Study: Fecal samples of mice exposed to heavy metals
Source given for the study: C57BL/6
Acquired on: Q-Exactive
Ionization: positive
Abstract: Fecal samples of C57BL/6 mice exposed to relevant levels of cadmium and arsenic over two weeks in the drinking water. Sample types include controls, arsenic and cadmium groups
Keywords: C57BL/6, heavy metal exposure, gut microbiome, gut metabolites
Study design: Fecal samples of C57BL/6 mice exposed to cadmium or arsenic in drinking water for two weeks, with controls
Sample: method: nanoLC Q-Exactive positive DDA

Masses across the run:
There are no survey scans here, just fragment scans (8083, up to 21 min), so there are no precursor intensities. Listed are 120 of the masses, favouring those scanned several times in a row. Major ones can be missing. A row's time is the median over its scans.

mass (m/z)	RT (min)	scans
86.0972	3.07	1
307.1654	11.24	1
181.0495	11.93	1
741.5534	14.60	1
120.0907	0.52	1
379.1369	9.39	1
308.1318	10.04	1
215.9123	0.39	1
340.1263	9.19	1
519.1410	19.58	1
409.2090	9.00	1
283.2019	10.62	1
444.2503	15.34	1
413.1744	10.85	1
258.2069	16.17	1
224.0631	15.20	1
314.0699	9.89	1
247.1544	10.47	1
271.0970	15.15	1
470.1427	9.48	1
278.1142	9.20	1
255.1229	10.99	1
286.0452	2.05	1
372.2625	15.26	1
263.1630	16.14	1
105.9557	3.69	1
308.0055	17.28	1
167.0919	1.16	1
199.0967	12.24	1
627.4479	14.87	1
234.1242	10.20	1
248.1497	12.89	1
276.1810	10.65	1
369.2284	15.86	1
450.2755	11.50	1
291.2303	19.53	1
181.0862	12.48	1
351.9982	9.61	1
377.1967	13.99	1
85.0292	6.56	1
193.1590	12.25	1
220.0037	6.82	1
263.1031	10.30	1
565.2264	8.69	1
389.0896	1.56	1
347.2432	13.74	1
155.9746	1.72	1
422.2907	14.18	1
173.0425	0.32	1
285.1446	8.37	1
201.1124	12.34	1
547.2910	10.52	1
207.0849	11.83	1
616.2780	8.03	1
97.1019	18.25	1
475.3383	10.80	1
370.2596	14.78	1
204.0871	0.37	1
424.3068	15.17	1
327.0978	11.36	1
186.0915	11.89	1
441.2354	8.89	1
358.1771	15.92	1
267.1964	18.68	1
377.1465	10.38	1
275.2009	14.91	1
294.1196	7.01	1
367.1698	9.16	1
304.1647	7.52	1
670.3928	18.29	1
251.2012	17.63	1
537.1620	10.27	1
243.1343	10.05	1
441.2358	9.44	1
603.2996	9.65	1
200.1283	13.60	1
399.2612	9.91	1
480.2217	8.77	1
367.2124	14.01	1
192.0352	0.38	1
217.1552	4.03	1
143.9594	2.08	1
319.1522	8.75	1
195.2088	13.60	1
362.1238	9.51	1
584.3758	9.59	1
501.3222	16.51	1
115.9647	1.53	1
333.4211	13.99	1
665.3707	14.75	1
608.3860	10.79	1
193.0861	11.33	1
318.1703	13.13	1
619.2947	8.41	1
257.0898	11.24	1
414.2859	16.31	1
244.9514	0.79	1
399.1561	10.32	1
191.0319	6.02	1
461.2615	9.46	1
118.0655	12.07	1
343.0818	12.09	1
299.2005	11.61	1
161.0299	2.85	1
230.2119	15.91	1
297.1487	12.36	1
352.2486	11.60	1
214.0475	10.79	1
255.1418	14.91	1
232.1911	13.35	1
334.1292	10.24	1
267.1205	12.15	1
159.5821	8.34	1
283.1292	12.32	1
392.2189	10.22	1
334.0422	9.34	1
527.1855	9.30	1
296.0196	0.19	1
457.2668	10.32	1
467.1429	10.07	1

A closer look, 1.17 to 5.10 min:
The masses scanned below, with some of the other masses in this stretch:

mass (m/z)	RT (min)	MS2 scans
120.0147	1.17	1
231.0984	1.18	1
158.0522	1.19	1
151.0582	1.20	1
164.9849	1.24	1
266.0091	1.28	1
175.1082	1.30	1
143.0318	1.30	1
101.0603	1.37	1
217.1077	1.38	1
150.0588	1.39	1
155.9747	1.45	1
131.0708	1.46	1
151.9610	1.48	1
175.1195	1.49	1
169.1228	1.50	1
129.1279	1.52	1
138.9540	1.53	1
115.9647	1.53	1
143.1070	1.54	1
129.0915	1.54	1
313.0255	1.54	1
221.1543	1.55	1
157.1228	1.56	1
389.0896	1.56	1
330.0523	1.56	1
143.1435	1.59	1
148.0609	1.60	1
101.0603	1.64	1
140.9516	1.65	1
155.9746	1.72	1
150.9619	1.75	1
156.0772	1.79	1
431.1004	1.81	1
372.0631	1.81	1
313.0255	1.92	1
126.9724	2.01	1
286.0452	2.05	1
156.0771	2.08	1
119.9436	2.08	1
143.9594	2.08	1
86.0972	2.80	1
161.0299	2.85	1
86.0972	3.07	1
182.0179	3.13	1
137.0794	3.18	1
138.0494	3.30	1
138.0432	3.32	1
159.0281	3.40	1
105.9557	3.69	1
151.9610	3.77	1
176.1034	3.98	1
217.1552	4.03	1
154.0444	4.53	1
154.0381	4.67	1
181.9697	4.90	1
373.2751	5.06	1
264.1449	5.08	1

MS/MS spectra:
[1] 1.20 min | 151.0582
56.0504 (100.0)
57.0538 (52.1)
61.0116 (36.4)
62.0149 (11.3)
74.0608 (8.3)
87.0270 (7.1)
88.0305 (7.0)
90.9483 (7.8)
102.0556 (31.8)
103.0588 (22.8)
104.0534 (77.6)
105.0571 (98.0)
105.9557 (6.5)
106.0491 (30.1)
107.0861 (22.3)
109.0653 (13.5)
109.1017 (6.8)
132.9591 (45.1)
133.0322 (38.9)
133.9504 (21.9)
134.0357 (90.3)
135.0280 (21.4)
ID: Small ions: 74.0608 C3H8NO+, 56.0504 C3H6N+.

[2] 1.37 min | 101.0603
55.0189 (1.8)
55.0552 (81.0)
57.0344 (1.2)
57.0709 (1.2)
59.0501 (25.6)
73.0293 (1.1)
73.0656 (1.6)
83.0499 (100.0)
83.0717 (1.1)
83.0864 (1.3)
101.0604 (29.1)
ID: Ion C5H9O2+, likely [M+H]+ of C5H8O2; structure open.
Peak assignments:
- 101.0604 = precursor
- 83.0499 = C5H7O+ (H2O lost)
- 59.0501 = C3H7O+ (C2H2O lost)
- 55.0552 = C4H7+ (CH2O2 lost)
Ranked candidates for C5H8O2 [M+H]+:
- 0.47 5-valerolactone, O=C1CCCCO1
- 0.09 pent-2-enoic acid, CCC=CC(=O)O
- 0.05 4-ethyloxetan-2-one, CCC1CC(=O)O1
- 0.39 something else

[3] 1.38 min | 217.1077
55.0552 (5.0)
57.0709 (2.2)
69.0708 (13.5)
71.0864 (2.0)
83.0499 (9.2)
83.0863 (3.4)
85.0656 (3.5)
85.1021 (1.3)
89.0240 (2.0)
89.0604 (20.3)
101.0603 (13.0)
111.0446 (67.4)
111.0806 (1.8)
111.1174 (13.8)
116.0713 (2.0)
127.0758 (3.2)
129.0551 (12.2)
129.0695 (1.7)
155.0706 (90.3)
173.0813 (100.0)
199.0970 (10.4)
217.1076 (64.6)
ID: Ion formula C10H17O5+; adduct and structure open.
Peak assignments:
- 217.1076 = precursor
- 199.0970 = C10H15O4+ (H2O lost)
- 173.0813 = C8H13O4+ (C2H4O lost)
- 155.0706 = C8H11O3+ (C2H6O2 lost)
- 129.0551 = C6H9O3+ (C4H8O2 lost)
- 111.1174 = C8H15+
- 111.0446 = C6H7O2+
- 101.0603 = C5H9O2+
- 89.0604 = C4H9O2+
- 83.0499 = C5H7O+
- 69.0708 = C5H9+
- 55.0552 = C4H7+

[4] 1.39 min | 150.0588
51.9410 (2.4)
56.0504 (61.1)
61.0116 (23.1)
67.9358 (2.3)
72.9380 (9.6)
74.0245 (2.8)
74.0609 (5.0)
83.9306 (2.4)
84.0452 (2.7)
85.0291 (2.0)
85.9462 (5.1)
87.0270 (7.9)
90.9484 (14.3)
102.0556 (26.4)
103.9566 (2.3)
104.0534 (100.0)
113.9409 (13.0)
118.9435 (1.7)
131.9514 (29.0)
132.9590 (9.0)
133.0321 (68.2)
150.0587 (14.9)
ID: C5H11NO2S, seen as [M+H]+. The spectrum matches Methionine, O=C(O)C(N)CCSC (MSI level 2).
Peak assignments:
- 150.0587 = precursor
- 133.0321 = C5H9O2S+ (NH3 lost)
- 104.0534 = C4H10NS+ (CH2O2 lost)
- 102.0556 = C4H8NO2+ (CH4S lost)
- 87.0270 = C4H7S+ (CH5NO2 lost)
- 85.0291 = C4H5O2+
- 84.0452 = C4H6NO+
- 74.0609 = C3H8NO+ (C2H4OS lost)
- 74.0245 = C2H4NO2+ (C3H8S lost)
- 61.0116 = C2H5S+ (C3H7NO2 lost)
- 56.0504 = C3H6N+ (C2H6O2S lost)

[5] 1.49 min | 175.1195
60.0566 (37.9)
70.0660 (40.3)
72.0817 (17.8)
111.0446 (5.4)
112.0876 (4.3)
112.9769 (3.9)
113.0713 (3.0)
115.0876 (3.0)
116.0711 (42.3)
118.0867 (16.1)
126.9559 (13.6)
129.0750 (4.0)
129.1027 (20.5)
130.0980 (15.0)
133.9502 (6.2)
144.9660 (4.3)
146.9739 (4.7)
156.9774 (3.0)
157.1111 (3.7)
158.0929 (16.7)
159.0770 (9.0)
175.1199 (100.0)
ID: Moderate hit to Arginine, C(N)(CCCNC(=N)N)C(=O)O; C6H14N4O2 as [M+H]+. The formula is firmer than the structure.
Peak assignments:
- 175.1199 = precursor
- 158.0929 = C6H12N3O2+ (NH3 lost)
- 130.0980 = C5H12N3O+ (CH3NO lost)
- 116.0711 = C5H10NO2+ (CH5N3 lost)
- 115.0876 = C5H11N2O+ (CH4N2O lost)
- 113.0713 = C5H9N2O+ (CH6N2O lost)
- 112.0876 = C5H10N3+ (CH5NO2 lost)
- 72.0817 = C4H10N+
- 70.0660 = C4H8N+

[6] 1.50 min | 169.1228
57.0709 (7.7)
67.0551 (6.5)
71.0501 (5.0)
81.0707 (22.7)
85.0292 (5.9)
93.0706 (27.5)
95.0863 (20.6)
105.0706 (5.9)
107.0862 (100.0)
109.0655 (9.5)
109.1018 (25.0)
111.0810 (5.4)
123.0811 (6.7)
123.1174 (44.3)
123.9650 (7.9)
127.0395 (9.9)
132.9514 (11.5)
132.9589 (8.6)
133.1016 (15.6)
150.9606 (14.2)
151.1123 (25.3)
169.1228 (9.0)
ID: Ion C10H17O2+, likely [M+H]+ of C10H16O2; structure open.
Peak assignments:
- 169.1228 = precursor
- 151.1123 = C10H15O+ (H2O lost)
- 133.1016 = C10H13+ (2 H2O lost)
- 123.1174 = C9H15+ (CH2O2 lost)
- 123.0811 = C8H11O+ (C2H6O lost)
- 111.0810 = C7H11O+ (C3H6O lost)
- 109.1018 = C8H13+ (C2H4O2 lost)
- 109.0655 = C7H9O+ (C3H8O lost)
- 107.0862 = C8H11+ (C2H6O2 lost)
- 105.0706 = C8H9+
- 95.0863 = C7H11+ (C3H6O2 lost)
- 93.0706 = C7H9+ (C3H8O2 lost)
- 85.0292 = C4H5O2+ (C6H12 lost)
- 81.0707 = C6H9+ (C4H8O2 lost)
- 71.0501 = C4H7O+ (C6H10O lost)
- 67.0551 = C5H7+
- 57.0709 = C4H9+

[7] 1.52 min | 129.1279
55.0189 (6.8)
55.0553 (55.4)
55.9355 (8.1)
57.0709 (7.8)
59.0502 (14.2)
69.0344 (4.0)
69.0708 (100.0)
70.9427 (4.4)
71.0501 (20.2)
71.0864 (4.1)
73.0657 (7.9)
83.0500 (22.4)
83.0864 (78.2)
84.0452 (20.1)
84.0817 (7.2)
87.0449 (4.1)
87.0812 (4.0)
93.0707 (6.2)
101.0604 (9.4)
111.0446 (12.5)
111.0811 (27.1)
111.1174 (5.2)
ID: Ion C8H17O+, likely [M+H]+ of C8H16O; structure open.
Peak assignments:
- 111.1174 = C8H15+ (H2O lost)
- 83.0864 = C6H11+ (C2H6O lost)
- 73.0657 = C4H9O+ (C4H8 lost)
- 71.0864 = C5H11+ (C3H6O lost)
- 71.0501 = C4H7O+ (C4H10 lost)
- 69.0708 = C5H9+ (C3H8O lost)
- 59.0502 = C3H7O+ (C5H10 lost)
- 57.0709 = C4H9+ (C4H8O lost)
- 55.0553 = C4H7+ (C4H10O lost)
Ranked candidates for C8H16O [M+H]+:
- 0.11 1-Octen-3-ol, C=CC(O)CCCCC
- 0.03 3,4-dimethylhexanal, CCC(C)C(C)CC=O
- 0.86 something else

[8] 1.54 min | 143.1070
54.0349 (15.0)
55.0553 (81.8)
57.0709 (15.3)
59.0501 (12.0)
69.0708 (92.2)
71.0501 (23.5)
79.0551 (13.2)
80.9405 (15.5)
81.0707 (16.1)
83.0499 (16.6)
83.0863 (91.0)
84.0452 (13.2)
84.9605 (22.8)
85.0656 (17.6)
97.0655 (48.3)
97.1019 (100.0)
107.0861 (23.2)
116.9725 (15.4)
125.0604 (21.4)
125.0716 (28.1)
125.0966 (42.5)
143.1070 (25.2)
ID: Ion C8H15O2+, likely [M+H]+ of C8H14O2; structure open.
Peak assignments:
- 143.1070 = precursor
- 125.0966 = C8H13O+ (H2O lost)
- 107.0861 = C8H11+ (2 H2O lost)
- 97.1019 = C7H13+ (CH2O2 lost)
- 97.0655 = C6H9O+ (C2H6O lost)
- 85.0656 = C5H9O+ (C3H6O lost)
- 83.0863 = C6H11+ (C2H4O2 lost)
- 83.0499 = C5H7O+ (C3H8O lost)
- 81.0707 = C6H9+ (C2H6O2 lost)
- 79.0551 = C6H7+
- 71.0501 = C4H7O+ (C4H8O lost)
- 69.0708 = C5H9+ (C3H6O2 lost)
- 59.0501 = C3H7O+ (C5H8O lost)
- 57.0709 = C4H9+ (C4H6O2 lost)
- 55.0553 = C4H7+ (C4H8O2 lost)

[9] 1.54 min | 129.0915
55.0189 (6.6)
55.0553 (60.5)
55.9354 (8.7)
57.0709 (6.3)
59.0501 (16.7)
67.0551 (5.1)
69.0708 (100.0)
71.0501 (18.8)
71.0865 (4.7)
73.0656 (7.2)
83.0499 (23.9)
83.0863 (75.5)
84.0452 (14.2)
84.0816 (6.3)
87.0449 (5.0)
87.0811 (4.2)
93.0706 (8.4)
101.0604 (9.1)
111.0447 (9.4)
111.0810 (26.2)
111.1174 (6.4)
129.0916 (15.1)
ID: Ion C7H13O2+, likely [M+H]+ of C7H12O2; structure open.
Peak assignments:
- 129.0916 = precursor
- 111.0810 = C7H11O+ (H2O lost)
- 101.0604 = C5H9O2+ (C2H4 lost)
- 93.0706 = C7H9+ (2 H2O lost)
- 87.0811 = C5H11O+ (C2H2O lost)
- 87.0449 = C4H7O2+ (C3H6 lost)
- 83.0863 = C6H11+ (CH2O2 lost)
- 83.0499 = C5H7O+ (C2H6O lost)
- 73.0656 = C4H9O+ (C3H4O lost)
- 71.0865 = C5H11+ (C2H2O2 lost)
- 71.0501 = C4H7O+ (C3H6O lost)
- 69.0708 = C5H9+ (C2H4O2 lost)
- 67.0551 = C5H7+ (C2H6O2 lost)
- 59.0501 = C3H7O+ (C4H6O lost)
- 57.0709 = C4H9+ (C3H4O2 lost)
- 55.0553 = C4H7+ (C3H6O2 lost)
- 55.0189 = C3H3O+ (C4H10O lost)

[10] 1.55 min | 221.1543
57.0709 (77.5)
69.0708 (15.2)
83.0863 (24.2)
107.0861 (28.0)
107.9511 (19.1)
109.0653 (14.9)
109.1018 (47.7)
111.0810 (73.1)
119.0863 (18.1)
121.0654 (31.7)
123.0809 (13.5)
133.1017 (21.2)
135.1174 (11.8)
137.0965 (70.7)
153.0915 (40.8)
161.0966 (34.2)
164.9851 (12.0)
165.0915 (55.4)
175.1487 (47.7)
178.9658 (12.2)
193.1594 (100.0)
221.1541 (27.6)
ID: Ion formula C14H21O2+; adduct and structure open.
Peak assignments:
- 221.1541 = precursor
- 193.1594 = C13H21O+ (CO lost)
- 175.1487 = C13H19+ (CH2O2 lost)
- 165.0915 = C10H13O2+ (C4H8 lost)
- 161.0966 = C11H13O+ (C3H8O lost)
- 153.0915 = C9H13O2+ (C5H8 lost)
- 137.0965 = C9H13O+ (C5H8O lost)
- 135.1174 = C10H15+ (C4H6O2 lost)
- 133.1017 = C10H13+ (C4H8O2 lost)
- 123.0809 = C8H11O+ (C6H10O lost)
- 121.0654 = C8H9O+
- 119.0863 = C9H11+
- 111.0810 = C7H11O+
- 109.1018 = C8H13+
- 109.0653 = C7H9O+
- 107.0861 = C8H11+
- 83.0863 = C6H11+
- 69.0708 = C5H9+
- 57.0709 = C4H9+

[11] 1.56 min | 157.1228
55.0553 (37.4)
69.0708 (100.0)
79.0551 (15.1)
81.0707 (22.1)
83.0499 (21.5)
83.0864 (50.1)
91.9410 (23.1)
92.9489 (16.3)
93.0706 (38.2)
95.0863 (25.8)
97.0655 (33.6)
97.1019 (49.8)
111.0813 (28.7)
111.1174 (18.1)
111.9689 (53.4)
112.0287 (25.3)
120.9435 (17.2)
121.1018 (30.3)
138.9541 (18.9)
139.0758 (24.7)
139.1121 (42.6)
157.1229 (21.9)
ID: Ion C9H17O2+, likely [M+H]+ of C9H16O2; structure open.
Peak assignments:
- 157.1229 = precursor
- 139.1121 = C9H15O+ (H2O lost)
- 121.1018 = C9H13+ (2 H2O lost)
- 111.1174 = C8H15+ (CH2O2 lost)
- 111.0813 = C7H11O+ (C2H6O lost)
- 97.1019 = C7H13+ (C2H4O2 lost)
- 97.0655 = C6H9O+ (C3H8O lost)
- 95.0863 = C7H11+ (C2H6O2 lost)
- 93.0706 = C7H9+
- 83.0864 = C6H11+ (C3H6O2 lost)
- 83.0499 = C5H7O+ (C4H10O lost)
- 81.0707 = C6H9+ (C3H8O2 lost)
- 79.0551 = C6H7+
- 69.0708 = C5H9+ (C4H8O2 lost)
- 55.0553 = C4H7+
Ranked candidates for C9H16O2 [M+H]+:
- 0.06 Hept-trans-2-en-1-yl acetate, CCCCC=CCOC(C)=O
- 0.05 hex-2-en-1-yl propanoate, CCCC=CCOC(=O)CC
- 0.05 Delta-nonalactone, CCCCC1CCCC(=O)O1
- 0.03 Allyl hexanoate, C=CCOC(=O)CCCCC
- 0.81 something else

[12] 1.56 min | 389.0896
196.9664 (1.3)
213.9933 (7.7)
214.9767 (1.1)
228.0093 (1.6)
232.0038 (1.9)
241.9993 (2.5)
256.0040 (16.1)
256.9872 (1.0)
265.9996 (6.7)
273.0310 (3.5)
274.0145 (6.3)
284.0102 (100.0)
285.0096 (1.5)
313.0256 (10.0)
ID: Probably not a sample metabolite as such: iron adduct ion, FeC15H25O8+.

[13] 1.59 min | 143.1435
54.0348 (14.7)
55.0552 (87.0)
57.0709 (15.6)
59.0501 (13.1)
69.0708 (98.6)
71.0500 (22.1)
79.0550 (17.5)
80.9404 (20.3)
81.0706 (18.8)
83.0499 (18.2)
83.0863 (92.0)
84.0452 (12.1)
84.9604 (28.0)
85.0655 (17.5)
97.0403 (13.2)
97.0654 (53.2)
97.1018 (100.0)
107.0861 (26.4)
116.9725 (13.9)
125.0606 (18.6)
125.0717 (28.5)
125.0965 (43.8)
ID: Ion C9H19O+, likely [M+H]+ of C9H18O; structure open.
Peak assignments:
- 97.1018 = C7H13+ (C2H6O lost)
- 85.0655 = C5H9O+ (C4H10 lost)
- 83.0863 = C6H11+ (C3H8O lost)
- 81.0706 = C6H9+
- 71.0500 = C4H7O+ (C5H12 lost)
- 69.0708 = C5H9+ (C4H10O lost)
- 59.0501 = C3H7O+ (C6H12 lost)
- 57.0709 = C4H9+ (C5H10O lost)
- 55.0552 = C4H7+ (C5H12O lost)

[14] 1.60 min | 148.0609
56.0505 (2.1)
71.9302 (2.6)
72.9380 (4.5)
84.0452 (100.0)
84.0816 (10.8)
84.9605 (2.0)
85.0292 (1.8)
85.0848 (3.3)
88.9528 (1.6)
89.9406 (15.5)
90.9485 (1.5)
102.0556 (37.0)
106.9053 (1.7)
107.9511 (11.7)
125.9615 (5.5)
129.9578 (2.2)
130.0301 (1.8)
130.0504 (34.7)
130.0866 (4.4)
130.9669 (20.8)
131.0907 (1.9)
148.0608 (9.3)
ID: [M+H]+ of C5H9NO4: glutamic acid, NC(CCC(=O)O)C(=O)O.
Peak assignments:
- 148.0608 = precursor
- 130.0504 = C5H8NO3+ (H2O lost)
- 102.0556 = C4H8NO2+ (CH2O2 lost)
- 84.0452 = C4H6NO+ (CH2O2 + H2O lost)
Ranked candidates for C5H9NO4 [M+H]+:
- 0.91 glutamic acid, NC(CCC(=O)O)C(=O)O
- 0.09 something else

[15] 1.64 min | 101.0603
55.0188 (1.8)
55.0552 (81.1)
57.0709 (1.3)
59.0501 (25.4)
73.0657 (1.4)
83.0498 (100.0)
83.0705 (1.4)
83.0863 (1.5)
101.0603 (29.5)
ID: Ion formula C5H9O2+; adduct and structure open. Likely class: Lactones. Possibly formed in the source.
Peak assignments:
- 101.0603 = precursor
- 83.0498 = C5H7O+ (H2O lost)
- 59.0501 = C3H7O+ (C2H2O lost)
- 55.0552 = C4H7+ (CH2O2 lost)

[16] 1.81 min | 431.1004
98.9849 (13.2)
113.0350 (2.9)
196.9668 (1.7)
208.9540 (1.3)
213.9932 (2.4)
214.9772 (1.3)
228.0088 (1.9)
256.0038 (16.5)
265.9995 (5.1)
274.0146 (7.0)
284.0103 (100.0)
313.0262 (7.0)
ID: Formula candidates: C17H20N4NaO6S+, score 0.11.

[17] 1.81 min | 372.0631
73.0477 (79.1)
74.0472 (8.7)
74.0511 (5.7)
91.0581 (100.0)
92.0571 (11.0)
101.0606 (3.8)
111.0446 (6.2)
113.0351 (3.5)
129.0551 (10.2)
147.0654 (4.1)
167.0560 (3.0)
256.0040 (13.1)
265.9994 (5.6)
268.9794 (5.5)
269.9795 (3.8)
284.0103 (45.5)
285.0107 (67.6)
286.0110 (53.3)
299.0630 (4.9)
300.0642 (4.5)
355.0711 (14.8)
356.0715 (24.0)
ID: Probably not a sample metabolite as such: iron adduct ion, FeC12H25O7Cl+.

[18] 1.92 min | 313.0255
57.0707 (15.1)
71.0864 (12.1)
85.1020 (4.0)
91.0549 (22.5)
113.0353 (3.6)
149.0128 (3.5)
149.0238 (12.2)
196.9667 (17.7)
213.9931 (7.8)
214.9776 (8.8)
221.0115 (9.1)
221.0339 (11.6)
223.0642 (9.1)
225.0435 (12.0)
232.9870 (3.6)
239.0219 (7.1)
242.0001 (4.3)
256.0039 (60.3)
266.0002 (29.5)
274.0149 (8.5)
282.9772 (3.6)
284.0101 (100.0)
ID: Small ions: 91.0549 C7H7+, 71.0864 C5H11+, 57.0707 C4H9+. Often a marker: 91.0549 (benzyl or tropylium); isomers are possible.

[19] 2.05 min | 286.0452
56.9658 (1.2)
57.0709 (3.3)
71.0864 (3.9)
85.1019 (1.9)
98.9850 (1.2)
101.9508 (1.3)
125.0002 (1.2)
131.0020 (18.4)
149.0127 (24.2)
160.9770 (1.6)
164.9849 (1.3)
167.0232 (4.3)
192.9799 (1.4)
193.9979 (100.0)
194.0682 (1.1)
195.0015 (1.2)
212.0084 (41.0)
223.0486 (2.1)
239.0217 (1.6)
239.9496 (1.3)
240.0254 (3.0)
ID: Reads as metal adduct ion.

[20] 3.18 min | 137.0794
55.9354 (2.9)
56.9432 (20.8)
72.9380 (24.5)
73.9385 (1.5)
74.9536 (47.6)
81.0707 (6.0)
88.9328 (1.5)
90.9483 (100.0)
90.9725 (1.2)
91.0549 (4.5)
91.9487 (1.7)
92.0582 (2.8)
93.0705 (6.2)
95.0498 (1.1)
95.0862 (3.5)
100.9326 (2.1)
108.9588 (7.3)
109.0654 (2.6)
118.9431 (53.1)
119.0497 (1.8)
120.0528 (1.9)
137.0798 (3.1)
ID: No annotation.

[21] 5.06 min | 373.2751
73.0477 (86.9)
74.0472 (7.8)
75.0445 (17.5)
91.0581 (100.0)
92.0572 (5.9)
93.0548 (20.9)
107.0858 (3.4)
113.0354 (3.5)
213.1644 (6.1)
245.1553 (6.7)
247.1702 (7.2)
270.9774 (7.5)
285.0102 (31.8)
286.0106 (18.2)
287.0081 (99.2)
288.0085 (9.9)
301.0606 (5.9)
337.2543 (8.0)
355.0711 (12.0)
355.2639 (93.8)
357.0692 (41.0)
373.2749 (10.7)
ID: Tentative composition C24H37O3+. Some main peaks are unassigned, so the spectrum may be mixed.

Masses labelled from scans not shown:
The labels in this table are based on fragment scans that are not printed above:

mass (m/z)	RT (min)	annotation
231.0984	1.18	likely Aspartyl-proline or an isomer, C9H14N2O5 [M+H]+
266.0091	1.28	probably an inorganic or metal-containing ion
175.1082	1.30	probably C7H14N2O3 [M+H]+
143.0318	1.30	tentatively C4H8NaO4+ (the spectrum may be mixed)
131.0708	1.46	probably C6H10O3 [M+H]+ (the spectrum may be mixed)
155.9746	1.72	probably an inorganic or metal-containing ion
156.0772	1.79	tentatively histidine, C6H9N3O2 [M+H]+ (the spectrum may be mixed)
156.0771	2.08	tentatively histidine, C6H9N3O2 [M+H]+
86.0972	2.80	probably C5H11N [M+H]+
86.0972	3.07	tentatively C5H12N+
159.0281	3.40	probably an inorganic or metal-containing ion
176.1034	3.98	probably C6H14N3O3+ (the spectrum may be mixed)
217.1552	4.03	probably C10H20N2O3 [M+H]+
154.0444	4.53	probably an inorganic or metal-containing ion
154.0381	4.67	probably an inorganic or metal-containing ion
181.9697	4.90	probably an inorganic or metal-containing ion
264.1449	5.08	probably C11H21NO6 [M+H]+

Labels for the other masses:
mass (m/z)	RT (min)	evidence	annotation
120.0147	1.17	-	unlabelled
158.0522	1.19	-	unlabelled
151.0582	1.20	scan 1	unlabelled
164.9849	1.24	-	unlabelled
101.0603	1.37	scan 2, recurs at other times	probably C5H8O2 [M+H]+ (perhaps background, or a peak's tail)
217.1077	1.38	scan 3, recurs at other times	C10H17O5+ (perhaps background, or a peak's tail)
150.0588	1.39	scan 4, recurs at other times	putatively Methionine, C5H11NO2S [M+H]+ (perhaps background, or a peak's tail)
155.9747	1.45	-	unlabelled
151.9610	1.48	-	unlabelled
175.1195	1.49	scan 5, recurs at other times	tentatively Arginine or an isomer, C6H14N4O2 [M+H]+ (perhaps background, or a peak's tail)
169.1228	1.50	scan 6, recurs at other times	probably C10H16O2 [M+H]+ (perhaps background, or a peak's tail)
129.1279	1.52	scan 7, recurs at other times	probably C8H16O [M+H]+ (perhaps background, or a peak's tail)
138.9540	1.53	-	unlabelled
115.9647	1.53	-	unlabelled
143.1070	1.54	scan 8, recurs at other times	probably C8H14O2 [M+H]+ (perhaps background, or a peak's tail)
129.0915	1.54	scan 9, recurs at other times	probably C7H12O2 [M+H]+ (perhaps background, or a peak's tail)
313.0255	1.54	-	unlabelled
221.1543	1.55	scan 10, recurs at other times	C14H21O2+ (perhaps background, or a peak's tail)
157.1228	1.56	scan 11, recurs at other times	probably C9H16O2 [M+H]+ (perhaps background, or a peak's tail)
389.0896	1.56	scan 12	probably an iron adduct ion
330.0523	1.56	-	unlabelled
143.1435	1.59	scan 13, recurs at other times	probably C9H18O [M+H]+ (perhaps background, or a peak's tail)
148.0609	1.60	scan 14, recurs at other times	glutamic acid, C5H9NO4 [M+H]+ (perhaps background, or a peak's tail)
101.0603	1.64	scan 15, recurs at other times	C5H9O2+ (perhaps background, or a peak's tail)
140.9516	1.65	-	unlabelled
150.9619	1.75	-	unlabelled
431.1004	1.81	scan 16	unlabelled
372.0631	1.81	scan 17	probably an iron adduct ion
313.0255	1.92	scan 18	unlabelled
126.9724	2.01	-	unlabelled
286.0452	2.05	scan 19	probably a metal adduct ion
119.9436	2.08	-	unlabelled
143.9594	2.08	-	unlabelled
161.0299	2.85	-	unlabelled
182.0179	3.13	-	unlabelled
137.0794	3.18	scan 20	unlabelled
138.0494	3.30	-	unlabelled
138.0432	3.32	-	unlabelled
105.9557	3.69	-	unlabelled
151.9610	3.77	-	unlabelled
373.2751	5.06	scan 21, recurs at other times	tentatively C24H37O3+ (the spectrum may be mixed) (perhaps background, or a peak's tail)